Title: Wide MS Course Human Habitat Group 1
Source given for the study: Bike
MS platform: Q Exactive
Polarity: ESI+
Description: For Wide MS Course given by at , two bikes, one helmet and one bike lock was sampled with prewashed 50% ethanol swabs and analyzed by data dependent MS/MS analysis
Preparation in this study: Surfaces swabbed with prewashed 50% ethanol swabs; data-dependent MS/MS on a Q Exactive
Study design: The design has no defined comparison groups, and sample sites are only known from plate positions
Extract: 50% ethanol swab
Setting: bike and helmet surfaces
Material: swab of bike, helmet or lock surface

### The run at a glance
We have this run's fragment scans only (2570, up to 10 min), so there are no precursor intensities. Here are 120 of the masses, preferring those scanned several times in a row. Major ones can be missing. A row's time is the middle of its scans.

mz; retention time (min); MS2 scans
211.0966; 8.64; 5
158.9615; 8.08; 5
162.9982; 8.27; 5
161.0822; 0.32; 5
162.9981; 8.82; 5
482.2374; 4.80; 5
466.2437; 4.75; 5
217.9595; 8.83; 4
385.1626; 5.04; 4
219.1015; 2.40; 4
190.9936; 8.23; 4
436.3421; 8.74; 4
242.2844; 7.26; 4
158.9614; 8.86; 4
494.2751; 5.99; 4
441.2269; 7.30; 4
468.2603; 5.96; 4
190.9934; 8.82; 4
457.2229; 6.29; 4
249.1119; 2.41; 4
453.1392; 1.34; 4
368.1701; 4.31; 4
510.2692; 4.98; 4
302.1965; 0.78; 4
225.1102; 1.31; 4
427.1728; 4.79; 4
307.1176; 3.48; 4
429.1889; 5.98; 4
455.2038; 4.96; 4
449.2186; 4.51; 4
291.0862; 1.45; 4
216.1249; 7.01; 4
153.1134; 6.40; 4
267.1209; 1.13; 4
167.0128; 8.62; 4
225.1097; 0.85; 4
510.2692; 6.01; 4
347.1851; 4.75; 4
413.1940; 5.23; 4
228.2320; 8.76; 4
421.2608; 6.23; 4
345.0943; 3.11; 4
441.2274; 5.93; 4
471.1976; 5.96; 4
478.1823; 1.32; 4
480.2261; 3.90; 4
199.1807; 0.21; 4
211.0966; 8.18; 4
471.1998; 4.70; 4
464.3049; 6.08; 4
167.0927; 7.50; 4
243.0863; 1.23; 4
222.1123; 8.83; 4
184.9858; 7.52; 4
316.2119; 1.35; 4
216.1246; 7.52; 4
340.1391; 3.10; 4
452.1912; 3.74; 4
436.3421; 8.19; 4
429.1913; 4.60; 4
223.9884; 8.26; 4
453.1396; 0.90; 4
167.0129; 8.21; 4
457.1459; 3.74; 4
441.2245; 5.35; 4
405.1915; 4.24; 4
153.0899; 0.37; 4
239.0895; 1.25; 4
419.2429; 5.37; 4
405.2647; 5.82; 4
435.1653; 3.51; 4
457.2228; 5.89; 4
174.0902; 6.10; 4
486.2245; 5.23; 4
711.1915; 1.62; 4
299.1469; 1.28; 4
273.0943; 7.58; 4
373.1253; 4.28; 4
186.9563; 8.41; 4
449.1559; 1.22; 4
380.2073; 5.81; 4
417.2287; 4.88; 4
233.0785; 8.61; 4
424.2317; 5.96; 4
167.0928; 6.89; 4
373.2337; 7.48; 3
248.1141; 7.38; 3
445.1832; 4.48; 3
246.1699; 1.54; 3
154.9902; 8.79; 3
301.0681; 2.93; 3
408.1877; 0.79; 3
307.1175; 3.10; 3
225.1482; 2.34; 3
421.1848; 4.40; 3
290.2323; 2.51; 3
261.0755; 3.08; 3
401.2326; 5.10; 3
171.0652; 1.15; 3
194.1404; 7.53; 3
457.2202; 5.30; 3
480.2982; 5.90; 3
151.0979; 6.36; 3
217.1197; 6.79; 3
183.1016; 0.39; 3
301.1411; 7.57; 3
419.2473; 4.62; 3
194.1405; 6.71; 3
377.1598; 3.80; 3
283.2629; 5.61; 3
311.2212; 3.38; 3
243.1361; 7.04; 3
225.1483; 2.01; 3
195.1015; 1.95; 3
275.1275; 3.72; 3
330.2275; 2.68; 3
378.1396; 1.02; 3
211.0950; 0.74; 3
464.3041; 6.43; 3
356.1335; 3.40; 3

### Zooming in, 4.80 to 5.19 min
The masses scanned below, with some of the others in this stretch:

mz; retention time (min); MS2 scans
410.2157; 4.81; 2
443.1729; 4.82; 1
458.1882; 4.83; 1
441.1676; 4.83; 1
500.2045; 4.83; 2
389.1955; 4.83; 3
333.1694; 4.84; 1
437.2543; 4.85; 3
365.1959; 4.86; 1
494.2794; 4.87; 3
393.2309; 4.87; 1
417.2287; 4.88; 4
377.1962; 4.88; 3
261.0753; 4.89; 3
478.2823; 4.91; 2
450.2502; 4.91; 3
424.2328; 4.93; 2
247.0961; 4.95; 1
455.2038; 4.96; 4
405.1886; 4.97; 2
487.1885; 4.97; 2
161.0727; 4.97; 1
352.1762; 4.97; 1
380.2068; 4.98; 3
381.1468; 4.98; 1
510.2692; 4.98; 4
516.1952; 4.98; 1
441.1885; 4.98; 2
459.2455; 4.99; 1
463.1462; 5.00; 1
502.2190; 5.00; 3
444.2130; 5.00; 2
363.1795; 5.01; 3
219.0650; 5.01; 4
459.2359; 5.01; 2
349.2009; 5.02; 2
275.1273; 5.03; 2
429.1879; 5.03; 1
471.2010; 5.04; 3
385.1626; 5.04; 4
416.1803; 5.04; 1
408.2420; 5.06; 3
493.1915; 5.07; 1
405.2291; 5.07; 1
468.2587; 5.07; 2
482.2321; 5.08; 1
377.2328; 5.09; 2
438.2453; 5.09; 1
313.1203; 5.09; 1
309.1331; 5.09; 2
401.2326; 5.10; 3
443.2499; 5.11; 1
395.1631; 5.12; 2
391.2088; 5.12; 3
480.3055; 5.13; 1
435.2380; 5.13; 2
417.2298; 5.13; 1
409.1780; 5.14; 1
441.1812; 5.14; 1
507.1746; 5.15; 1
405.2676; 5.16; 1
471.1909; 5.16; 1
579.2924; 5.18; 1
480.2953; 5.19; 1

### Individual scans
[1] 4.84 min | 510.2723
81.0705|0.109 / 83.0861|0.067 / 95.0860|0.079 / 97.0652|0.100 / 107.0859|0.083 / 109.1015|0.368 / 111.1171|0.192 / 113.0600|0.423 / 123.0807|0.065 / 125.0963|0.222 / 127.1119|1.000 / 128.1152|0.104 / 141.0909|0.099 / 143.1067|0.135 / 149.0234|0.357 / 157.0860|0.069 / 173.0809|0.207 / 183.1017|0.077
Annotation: Small ions: 157.0860 C8H13O3+, 143.1067 C8H15O2+, 141.0909 C8H13O2+, 127.1119 C8H15O+, 113.0600 C6H9O2+, 111.1171 C8H15+, 109.1015 C8H13+, 107.0859 C8H11+, 97.0652 C6H9O+, 95.0860 C7H11+, 83.0861 C6H11+, 81.0705 C6H9+. Candidate ion formulas, none certain: C23H44NO9S+ 0.18.

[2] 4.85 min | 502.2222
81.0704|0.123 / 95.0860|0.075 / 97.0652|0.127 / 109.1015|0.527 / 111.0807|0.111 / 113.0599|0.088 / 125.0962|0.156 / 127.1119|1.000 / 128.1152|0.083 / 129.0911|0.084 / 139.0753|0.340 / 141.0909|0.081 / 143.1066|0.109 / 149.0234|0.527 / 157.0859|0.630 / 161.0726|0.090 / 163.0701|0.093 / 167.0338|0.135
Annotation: Candidate ion formulas, none certain: C30H32NO6+ 0.68. Top candidate: [M+H]+ of C30H31NO6. Under C30H32NO6+: fragments: 167.0338 C8H7O4+, 157.0859 C8H13O3+, 143.1066 C8H15O2+, 141.0909 C8H13O2+, 139.0753 C8H11O2+, 129.0911 C7H13O2+, 127.1119 C8H15O+, 113.0599 C6H9O2+, 111.0807 C7H11O+, 109.1015 C8H13+, 97.0652 C6H9O+, 95.0860 C7H11+, 81.0704 C6H9+.

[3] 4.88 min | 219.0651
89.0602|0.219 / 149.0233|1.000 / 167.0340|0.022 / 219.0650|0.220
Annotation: Ion formula C12H11O4+; adduct and structure open. (p = 0.98) Class: Benzene and substituted derivatives.

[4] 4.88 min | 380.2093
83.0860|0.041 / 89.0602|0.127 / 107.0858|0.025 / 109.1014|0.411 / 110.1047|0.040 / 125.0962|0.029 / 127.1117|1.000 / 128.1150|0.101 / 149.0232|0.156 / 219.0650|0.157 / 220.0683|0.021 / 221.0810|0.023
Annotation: C20H30NO6+; most likely C20H26O6 as [M+NH4]+. No structure assigned. (p = 0.88). Class: Benzene and substituted derivatives.
Assigned peaks:
  83.0860 = C6H11+
  89.0602 = C4H9O2+
  109.1014 = C8H13+
  127.1117 = C8H15O+
  219.0650 = C12H11O4+

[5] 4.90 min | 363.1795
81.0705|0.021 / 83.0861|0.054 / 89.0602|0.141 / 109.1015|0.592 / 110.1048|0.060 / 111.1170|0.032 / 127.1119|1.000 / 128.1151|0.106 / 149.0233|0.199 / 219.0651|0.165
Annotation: Appears at about the same time as scan 4, and together they fit one molecule, C20H26O6, as [M+NH4]+ there and [M+H]+ here. The ion is then C20H27O6+.
Assigned peaks:
  83.0861 = C6H11+
  89.0602 = C4H9O2+
  109.1015 = C8H13+
  127.1119 = C8H15O+
  219.0651 = C12H11O4+

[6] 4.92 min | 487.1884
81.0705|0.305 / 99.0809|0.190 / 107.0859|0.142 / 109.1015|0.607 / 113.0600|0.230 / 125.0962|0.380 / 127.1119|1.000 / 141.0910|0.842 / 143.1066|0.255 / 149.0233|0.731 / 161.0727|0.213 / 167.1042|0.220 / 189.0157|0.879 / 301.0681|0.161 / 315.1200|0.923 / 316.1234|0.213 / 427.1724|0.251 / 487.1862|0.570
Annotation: Small ions: 143.1066 C8H15O2+, 141.0910 C8H13O2+, 127.1119 C8H15O+, 113.0600 C6H9O2+, 109.1015 C8H13+, 107.0859 C8H11+, 99.0809 C6H11O+, 81.0705 C6H9+. Candidate ion formulas, none certain: C19H32N2NaO11+ 0.12.

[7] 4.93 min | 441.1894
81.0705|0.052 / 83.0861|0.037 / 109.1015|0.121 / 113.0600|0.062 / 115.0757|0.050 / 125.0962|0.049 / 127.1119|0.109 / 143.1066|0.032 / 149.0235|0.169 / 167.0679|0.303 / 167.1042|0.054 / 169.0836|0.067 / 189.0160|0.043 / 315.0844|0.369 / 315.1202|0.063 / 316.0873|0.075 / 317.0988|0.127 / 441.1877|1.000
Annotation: Ion formula probably C23H30NaO7+. (p = 0.65).
Assigned peaks:
  81.0705 = C6H9+
  83.0861 = C6H11+
  109.1015 = C8H13+
  113.0600 = C6H9O2+
  115.0757 = C6H11O2+
  127.1119 = C8H15O+
  143.1066 = C8H15O2+
  167.0679 = C7H12NaO3+
  167.1042 = C8H16NaO2+
  169.0836 = C7H14NaO3+
  189.0160 = C8H6NaO4+
  315.0844 = C15H16NaO6+
  315.1202 = C16H20NaO5+
  317.0988 = C15H18NaO6+
  441.1877 = precursor

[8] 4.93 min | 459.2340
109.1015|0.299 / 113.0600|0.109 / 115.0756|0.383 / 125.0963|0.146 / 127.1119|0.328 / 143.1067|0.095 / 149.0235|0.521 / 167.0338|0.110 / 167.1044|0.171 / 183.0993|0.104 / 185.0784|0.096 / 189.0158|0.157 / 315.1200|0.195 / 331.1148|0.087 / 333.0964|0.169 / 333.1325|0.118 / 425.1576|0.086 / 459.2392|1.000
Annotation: Small ions: 143.1067 C8H15O2+, 127.1119 C8H15O+, 115.0756 C6H11O2+, 113.0600 C6H9O2+, 109.1015 C8H13+. Candidate ion formulas, none certain: C24H36NaO7+ 0.13.

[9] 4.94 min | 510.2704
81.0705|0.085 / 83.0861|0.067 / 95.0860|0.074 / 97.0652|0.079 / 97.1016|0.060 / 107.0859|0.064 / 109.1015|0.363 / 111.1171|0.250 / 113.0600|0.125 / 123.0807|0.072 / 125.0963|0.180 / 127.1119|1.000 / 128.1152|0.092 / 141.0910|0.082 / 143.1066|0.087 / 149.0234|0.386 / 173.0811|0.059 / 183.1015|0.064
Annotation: Candidate ion formulas, none certain: C26H40NO9+ 0.71. Under C26H40NO9+: fragments: 183.1015 C10H15O3+, 173.0811 C8H13O4+, 143.1066 C8H15O2+, 141.0910 C8H13O2+, 127.1119 C8H15O+, 113.0600 C6H9O2+, 111.1171 C8H15+, 109.1015 C8H13+, 107.0859 C8H11+, 97.1016 C7H13+, 97.0652 C6H9O+, 95.0860 C7H11+, 83.0861 C6H11+, 81.0705 C6H9+.

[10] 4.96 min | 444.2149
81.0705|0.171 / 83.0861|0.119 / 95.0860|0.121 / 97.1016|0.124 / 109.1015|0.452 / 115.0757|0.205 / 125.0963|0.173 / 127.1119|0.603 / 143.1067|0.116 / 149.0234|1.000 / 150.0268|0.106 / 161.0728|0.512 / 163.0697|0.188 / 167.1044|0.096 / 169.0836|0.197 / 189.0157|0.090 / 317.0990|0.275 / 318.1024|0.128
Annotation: Small ions: 143.1067 C8H15O2+, 127.1119 C8H15O+, 115.0757 C6H11O2+, 109.1015 C8H13+, 97.1016 C7H13+, 95.0860 C7H11+, 83.0861 C6H11+, 81.0705 C6H9+.

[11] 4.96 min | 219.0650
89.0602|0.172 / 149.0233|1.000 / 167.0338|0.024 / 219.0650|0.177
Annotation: Ion formula C12H11O4+; adduct and structure open. (p = 0.98) Class: Benzene and substituted derivatives.

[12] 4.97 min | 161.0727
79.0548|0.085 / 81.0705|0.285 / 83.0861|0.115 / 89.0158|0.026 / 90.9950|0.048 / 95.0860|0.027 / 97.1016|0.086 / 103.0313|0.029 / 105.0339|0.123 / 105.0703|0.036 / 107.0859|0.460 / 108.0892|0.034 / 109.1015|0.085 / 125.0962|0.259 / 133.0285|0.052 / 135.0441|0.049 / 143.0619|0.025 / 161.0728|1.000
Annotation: C8H14ClO+; most likely C8H13ClO as [M+H]+. No structure assigned. (p = 0.86). Class: Organooxygen compounds.
Assigned peaks:
  79.0548 = C6H7+
  81.0705 = C6H9+
  83.0861 = C6H11+
  89.0158 = C4H6Cl+
  90.9950 = C3H4ClO+
  95.0860 = C7H11+
  97.1016 = C7H13+
  103.0313 = C5H8Cl+
  107.0859 = C8H11+
  109.1015 = C8H13+
  143.0619 = C8H12Cl+
  161.0728 = precursor

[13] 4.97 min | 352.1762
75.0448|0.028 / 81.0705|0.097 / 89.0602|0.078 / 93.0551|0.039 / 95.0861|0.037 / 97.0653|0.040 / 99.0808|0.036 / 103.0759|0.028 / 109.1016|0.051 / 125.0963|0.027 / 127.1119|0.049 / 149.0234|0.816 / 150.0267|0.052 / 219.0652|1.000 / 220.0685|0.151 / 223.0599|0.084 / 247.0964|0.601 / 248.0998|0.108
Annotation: Ion formula probably C18H26NO6+. (p = 0.58).
Assigned peaks:
  81.0705 = C6H9+
  89.0602 = C4H9O2+
  109.1016 = C8H13+
  127.1119 = C8H15O+
  219.0652 = C12H11O4+
  223.0599 = C11H11O5+
  247.0964 = C14H15O4+

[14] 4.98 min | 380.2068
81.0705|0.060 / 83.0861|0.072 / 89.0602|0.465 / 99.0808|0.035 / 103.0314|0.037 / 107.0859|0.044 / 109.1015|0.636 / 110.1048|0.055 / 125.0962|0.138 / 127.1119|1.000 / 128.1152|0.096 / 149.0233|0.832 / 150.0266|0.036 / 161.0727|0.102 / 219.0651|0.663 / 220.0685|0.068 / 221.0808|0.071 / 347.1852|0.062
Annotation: C20H30NO6+; most likely C20H26O6 as [M+NH4]+. No structure assigned. (p = 0.86). Class: Benzene and substituted derivatives.
Assigned peaks:
  81.0705 = C6H9+
  83.0861 = C6H11+
  89.0602 = C4H9O2+
  107.0859 = C8H11+
  109.1015 = C8H13+
  127.1119 = C8H15O+
  219.0651 = C12H11O4+
  221.0808 = C12H13O4+

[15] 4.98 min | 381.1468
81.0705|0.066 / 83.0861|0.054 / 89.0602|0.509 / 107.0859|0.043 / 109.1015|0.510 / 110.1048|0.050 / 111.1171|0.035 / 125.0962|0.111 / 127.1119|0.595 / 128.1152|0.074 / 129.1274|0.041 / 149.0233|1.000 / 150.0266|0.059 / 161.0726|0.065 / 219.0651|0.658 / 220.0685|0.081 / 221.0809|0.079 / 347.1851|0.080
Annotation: Small ions: 127.1119 C8H15O+, 109.1015 C8H13+, 89.0602 C4H9O2+, 83.0861 C6H11+, 81.0705 C6H9+. Candidate ion formulas, none certain: C19H26O6P+ 0.10.

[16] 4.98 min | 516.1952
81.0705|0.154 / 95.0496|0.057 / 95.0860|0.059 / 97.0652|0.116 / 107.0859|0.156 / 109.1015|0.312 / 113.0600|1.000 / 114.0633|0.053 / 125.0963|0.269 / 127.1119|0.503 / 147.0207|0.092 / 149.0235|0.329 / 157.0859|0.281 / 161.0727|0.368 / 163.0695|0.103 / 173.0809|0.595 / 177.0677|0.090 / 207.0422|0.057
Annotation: Small ions: 157.0859 C8H13O3+, 127.1119 C8H15O+, 113.0600 C6H9O2+, 109.1015 C8H13+, 107.0859 C8H11+, 97.0652 C6H9O+, 95.0860 C7H11+, 95.0496 C6H7O+, 81.0705 C6H9+.

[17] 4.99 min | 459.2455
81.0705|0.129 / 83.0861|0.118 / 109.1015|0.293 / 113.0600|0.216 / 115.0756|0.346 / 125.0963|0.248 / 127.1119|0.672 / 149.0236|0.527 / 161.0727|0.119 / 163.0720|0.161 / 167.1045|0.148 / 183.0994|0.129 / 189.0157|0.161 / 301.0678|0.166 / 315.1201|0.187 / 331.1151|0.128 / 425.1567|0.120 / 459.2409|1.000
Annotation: Small ions: 127.1119 C8H15O+, 115.0756 C6H11O2+, 113.0600 C6H9O2+, 109.1015 C8H13+, 83.0861 C6H11+, 81.0705 C6H9+.

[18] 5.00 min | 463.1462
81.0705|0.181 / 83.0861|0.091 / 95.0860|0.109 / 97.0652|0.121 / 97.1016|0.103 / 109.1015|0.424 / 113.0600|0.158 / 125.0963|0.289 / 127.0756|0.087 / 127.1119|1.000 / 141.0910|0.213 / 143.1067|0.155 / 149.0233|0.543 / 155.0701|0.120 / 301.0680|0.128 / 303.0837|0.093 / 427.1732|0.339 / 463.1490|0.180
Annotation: Small ions: 143.1067 C8H15O2+, 141.0910 C8H13O2+, 127.1119 C8H15O+, 127.0756 C7H11O2+, 113.0600 C6H9O2+, 109.1015 C8H13+, 97.1016 C7H13+, 97.0652 C6H9O+, 95.0860 C7H11+, 83.0861 C6H11+, 81.0705 C6H9+. Candidate ion formulas, none certain: C20H23N4O9+ 0.23.

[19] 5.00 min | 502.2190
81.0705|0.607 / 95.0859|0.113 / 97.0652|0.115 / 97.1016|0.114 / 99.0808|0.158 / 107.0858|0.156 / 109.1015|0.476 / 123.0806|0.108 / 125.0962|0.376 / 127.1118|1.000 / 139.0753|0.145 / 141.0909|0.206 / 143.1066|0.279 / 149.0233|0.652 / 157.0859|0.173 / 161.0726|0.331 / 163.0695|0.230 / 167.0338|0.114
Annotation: Small ions: 157.0859 C8H13O3+, 143.1066 C8H15O2+, 141.0909 C8H13O2+, 127.1118 C8H15O+, 109.1015 C8H13+, 107.0858 C8H11+, 99.0808 C6H11O+, 97.1016 C7H13+, 97.0652 C6H9O+, 95.0859 C7H11+, 81.0705 C6H9+.

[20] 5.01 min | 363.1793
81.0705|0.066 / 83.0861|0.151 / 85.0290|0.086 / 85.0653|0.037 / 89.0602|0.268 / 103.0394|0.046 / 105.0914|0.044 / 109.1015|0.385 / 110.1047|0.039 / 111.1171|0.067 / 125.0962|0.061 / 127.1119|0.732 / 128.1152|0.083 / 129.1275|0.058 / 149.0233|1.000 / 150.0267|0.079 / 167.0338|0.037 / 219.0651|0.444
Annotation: Elutes with scan 4, and together they fit one molecule, C20H26O6, as [M+NH4]+ there and [M+H]+ here. That would make the ion C20H27O6+.
Assigned peaks:
  81.0705 = C6H9+
  83.0861 = C6H11+
  85.0290 = C4H5O2+
  89.0602 = C4H9O2+
  103.0394 = C4H7O3+
  105.0914 = C5H13O2+
  109.1015 = C8H13+
  111.1171 = C8H15+
  127.1119 = C8H15O+
  129.1275 = C8H17O+
  219.0651 = C12H11O4+

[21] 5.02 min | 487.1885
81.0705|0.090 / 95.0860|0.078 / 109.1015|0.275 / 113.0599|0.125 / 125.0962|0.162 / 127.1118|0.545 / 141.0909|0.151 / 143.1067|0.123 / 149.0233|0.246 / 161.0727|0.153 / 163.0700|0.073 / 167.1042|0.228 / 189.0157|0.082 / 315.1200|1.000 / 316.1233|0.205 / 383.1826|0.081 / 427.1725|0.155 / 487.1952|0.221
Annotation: Small ions: 143.1067 C8H15O2+, 141.0909 C8H13O2+, 127.1118 C8H15O+, 113.0599 C6H9O2+, 109.1015 C8H13+, 95.0860 C7H11+, 81.0705 C6H9+.

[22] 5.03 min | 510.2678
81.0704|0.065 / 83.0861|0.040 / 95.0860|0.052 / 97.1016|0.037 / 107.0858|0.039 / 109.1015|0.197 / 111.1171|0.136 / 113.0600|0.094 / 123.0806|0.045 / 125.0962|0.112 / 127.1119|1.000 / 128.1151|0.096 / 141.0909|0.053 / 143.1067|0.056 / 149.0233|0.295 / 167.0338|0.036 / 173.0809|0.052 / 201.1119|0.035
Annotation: Small ions: 143.1067 C8H15O2+, 141.0909 C8H13O2+, 127.1119 C8H15O+, 113.0600 C6H9O2+, 111.1171 C8H15+, 109.1015 C8H13+, 95.0860 C7H11+, 81.0704 C6H9+. Candidate ion formulas, none certain: C26H40NO9+ 0.20.

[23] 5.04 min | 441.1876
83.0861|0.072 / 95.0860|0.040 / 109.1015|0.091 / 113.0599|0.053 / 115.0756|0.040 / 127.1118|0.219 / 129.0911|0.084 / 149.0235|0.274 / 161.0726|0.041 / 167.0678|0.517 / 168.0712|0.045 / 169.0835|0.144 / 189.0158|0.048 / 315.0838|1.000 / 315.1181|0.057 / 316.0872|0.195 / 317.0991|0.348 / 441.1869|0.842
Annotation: Ion formula probably C23H30NaO7+. (p = 0.65).
Assigned peaks:
  83.0861 = C6H11+
  95.0860 = C7H11+
  109.1015 = C8H13+
  113.0599 = C6H9O2+
  127.1118 = C8H15O+
  129.0911 = C7H13O2+
  167.0678 = C7H12NaO3+
  169.0835 = C7H14NaO3+
  189.0158 = C8H6NaO4+
  315.0838 = C15H16NaO6+
  317.0991 = C15H18NaO6+
  441.1869 = precursor

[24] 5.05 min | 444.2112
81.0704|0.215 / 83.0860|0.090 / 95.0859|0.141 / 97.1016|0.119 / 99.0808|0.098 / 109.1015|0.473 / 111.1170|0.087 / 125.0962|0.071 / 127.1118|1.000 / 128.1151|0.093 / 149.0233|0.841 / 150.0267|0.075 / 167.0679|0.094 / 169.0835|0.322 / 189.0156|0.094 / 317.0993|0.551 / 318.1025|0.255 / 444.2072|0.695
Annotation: Small ions: 127.1118 C8H15O+, 111.1170 C8H15+, 109.1015 C8H13+, 99.0808 C6H11O+, 97.1016 C7H13+, 95.0859 C7H11+, 83.0860 C6H11+, 81.0704 C6H9+.

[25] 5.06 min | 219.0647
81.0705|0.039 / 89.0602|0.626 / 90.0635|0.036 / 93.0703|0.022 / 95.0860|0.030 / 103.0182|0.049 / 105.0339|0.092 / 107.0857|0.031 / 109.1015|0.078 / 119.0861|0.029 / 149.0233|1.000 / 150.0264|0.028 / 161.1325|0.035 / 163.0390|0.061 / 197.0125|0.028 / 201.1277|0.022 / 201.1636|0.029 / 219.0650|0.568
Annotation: Ion formula C12H11O4+; adduct and structure open. (p = 0.98). Class: Benzene and substituted derivatives.
Assigned peaks:
  105.0339 = C7H5O+
  163.0390 = C9H7O3+
  219.0650 = precursor

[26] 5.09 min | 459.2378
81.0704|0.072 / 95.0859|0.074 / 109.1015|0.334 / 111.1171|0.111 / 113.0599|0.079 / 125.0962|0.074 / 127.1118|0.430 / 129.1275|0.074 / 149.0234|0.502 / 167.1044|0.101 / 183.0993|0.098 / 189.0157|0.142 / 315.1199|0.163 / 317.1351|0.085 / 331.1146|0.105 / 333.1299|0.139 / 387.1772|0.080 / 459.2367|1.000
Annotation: C24H36NaO7+; most likely C24H36O7 as [M+Na]+. No structure assigned. (p = 0.83).
Assigned peaks:
  81.0704 = C6H9+
  95.0859 = C7H11+
  109.1015 = C8H13+
  111.1171 = C8H15+
  113.0599 = C6H9O2+
  127.1118 = C8H15O+
  129.1275 = C8H17O+
  167.1044 = C8H16NaO2+
  183.0993 = C8H16NaO3+
  189.0157 = C8H6NaO4+
  315.1199 = C16H20NaO5+
  317.1351 = C16H22NaO5+
  331.1146 = C16H20NaO6+
  333.1299 = C16H22NaO6+
  387.1772 = C20H28NaO6+
  459.2367 = precursor

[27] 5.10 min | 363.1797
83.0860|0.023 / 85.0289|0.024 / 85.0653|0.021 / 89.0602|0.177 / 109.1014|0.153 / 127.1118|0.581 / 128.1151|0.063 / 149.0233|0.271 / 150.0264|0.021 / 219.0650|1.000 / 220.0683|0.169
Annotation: This mass peaks at the same time as that of scan 4, and the two masses fit one molecule, C20H26O6, as [M+NH4]+ there and [M+H]+ here. That would make the ion C20H27O6+.
Assigned peaks:
  89.0602 = C4H9O2+
  109.1014 = C8H13+
  127.1118 = C8H15O+
  219.0650 = C12H11O4+

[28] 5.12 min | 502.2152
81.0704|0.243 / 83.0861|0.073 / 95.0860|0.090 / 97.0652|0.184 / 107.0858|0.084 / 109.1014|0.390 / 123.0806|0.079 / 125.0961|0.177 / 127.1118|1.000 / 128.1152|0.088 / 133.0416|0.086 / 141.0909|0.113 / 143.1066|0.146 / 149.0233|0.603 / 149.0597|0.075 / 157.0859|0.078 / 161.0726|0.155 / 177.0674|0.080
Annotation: Small ions: 157.0859 C8H13O3+, 143.1066 C8H15O2+, 141.0909 C8H13O2+, 127.1118 C8H15O+, 109.1014 C8H13+, 107.0858 C8H11+, 97.0652 C6H9O+, 95.0860 C7H11+, 83.0861 C6H11+, 81.0704 C6H9+.

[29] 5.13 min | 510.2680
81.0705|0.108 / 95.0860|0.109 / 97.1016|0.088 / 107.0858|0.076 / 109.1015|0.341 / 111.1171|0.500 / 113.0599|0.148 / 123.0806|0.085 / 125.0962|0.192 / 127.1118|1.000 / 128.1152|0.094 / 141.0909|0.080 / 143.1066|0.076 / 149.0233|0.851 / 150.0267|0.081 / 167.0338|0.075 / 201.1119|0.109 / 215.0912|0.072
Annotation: Small ions: 143.1066 C8H15O2+, 141.0909 C8H13O2+, 127.1118 C8H15O+, 113.0599 C6H9O2+, 111.1171 C8H15+, 109.1015 C8H13+, 107.0858 C8H11+, 97.1016 C7H13+, 95.0860 C7H11+, 81.0705 C6H9+. Candidate ion formulas, none certain: C26H40NO9+ 0.21.

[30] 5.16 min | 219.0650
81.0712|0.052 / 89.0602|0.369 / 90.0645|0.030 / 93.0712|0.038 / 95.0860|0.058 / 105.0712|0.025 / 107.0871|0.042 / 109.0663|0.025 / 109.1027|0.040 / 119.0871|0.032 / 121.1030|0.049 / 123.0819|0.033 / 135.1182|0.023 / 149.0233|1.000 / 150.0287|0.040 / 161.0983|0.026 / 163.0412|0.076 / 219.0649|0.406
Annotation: Ion formula probably C12H11O4+. Possibly formed in the source. (p = 0.72)

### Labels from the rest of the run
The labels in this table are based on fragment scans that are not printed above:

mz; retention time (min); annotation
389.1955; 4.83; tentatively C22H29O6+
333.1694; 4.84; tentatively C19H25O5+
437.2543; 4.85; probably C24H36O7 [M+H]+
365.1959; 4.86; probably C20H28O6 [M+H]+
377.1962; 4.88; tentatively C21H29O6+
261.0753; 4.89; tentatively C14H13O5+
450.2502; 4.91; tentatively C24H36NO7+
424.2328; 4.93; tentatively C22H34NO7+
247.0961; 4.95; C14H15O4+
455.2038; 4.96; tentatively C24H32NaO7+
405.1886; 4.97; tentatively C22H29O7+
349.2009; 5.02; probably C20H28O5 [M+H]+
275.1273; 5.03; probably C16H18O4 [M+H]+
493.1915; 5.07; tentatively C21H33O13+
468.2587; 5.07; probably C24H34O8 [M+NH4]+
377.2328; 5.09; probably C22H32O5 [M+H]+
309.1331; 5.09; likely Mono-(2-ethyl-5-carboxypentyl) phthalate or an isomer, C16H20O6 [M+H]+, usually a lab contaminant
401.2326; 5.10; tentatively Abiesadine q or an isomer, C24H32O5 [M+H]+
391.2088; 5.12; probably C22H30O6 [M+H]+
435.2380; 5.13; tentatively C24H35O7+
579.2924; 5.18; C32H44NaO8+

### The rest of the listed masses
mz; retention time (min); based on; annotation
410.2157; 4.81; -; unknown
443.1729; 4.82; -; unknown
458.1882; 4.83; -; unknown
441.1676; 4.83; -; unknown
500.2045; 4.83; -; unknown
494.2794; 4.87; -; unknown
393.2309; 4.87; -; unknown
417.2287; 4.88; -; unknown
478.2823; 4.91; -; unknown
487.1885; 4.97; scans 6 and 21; unknown
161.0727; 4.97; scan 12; probably C8H13ClO [M+H]+
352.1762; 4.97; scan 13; tentatively C18H26NO6+
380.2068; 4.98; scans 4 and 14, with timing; probably [M+NH4]+ of the molecule that gives 363.1795 (C20H26O6)
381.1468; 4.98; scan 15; unknown
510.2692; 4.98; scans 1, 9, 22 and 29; unknown
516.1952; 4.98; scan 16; unknown
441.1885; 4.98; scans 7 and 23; tentatively C23H30NaO7+
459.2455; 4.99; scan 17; unknown
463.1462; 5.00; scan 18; unknown
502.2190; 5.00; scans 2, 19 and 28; unknown
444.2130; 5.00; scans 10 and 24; unknown
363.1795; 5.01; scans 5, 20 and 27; probably C20H26O6 [M+H]+
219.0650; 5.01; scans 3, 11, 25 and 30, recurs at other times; C12H11O4+ (perhaps background, or a peak's tail)
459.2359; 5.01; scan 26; probably C24H36O7 [M+Na]+
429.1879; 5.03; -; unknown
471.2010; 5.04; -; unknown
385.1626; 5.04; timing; probably [M+Na]+ of the molecule that gives 363.1795 (C20H26O6)
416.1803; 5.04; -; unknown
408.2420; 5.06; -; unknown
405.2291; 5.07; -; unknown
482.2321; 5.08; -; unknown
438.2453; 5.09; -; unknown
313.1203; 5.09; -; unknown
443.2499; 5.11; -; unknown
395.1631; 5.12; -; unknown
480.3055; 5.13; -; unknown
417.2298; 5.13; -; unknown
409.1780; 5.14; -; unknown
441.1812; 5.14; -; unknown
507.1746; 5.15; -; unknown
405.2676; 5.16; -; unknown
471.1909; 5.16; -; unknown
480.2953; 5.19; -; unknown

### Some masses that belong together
- At 5.01 min, 3 masses probably come from one molecule, C20H26O6: 363.1795 [M+H]+, 385.1626 [M+Na]+ and 380.2068 [M+NH4]+.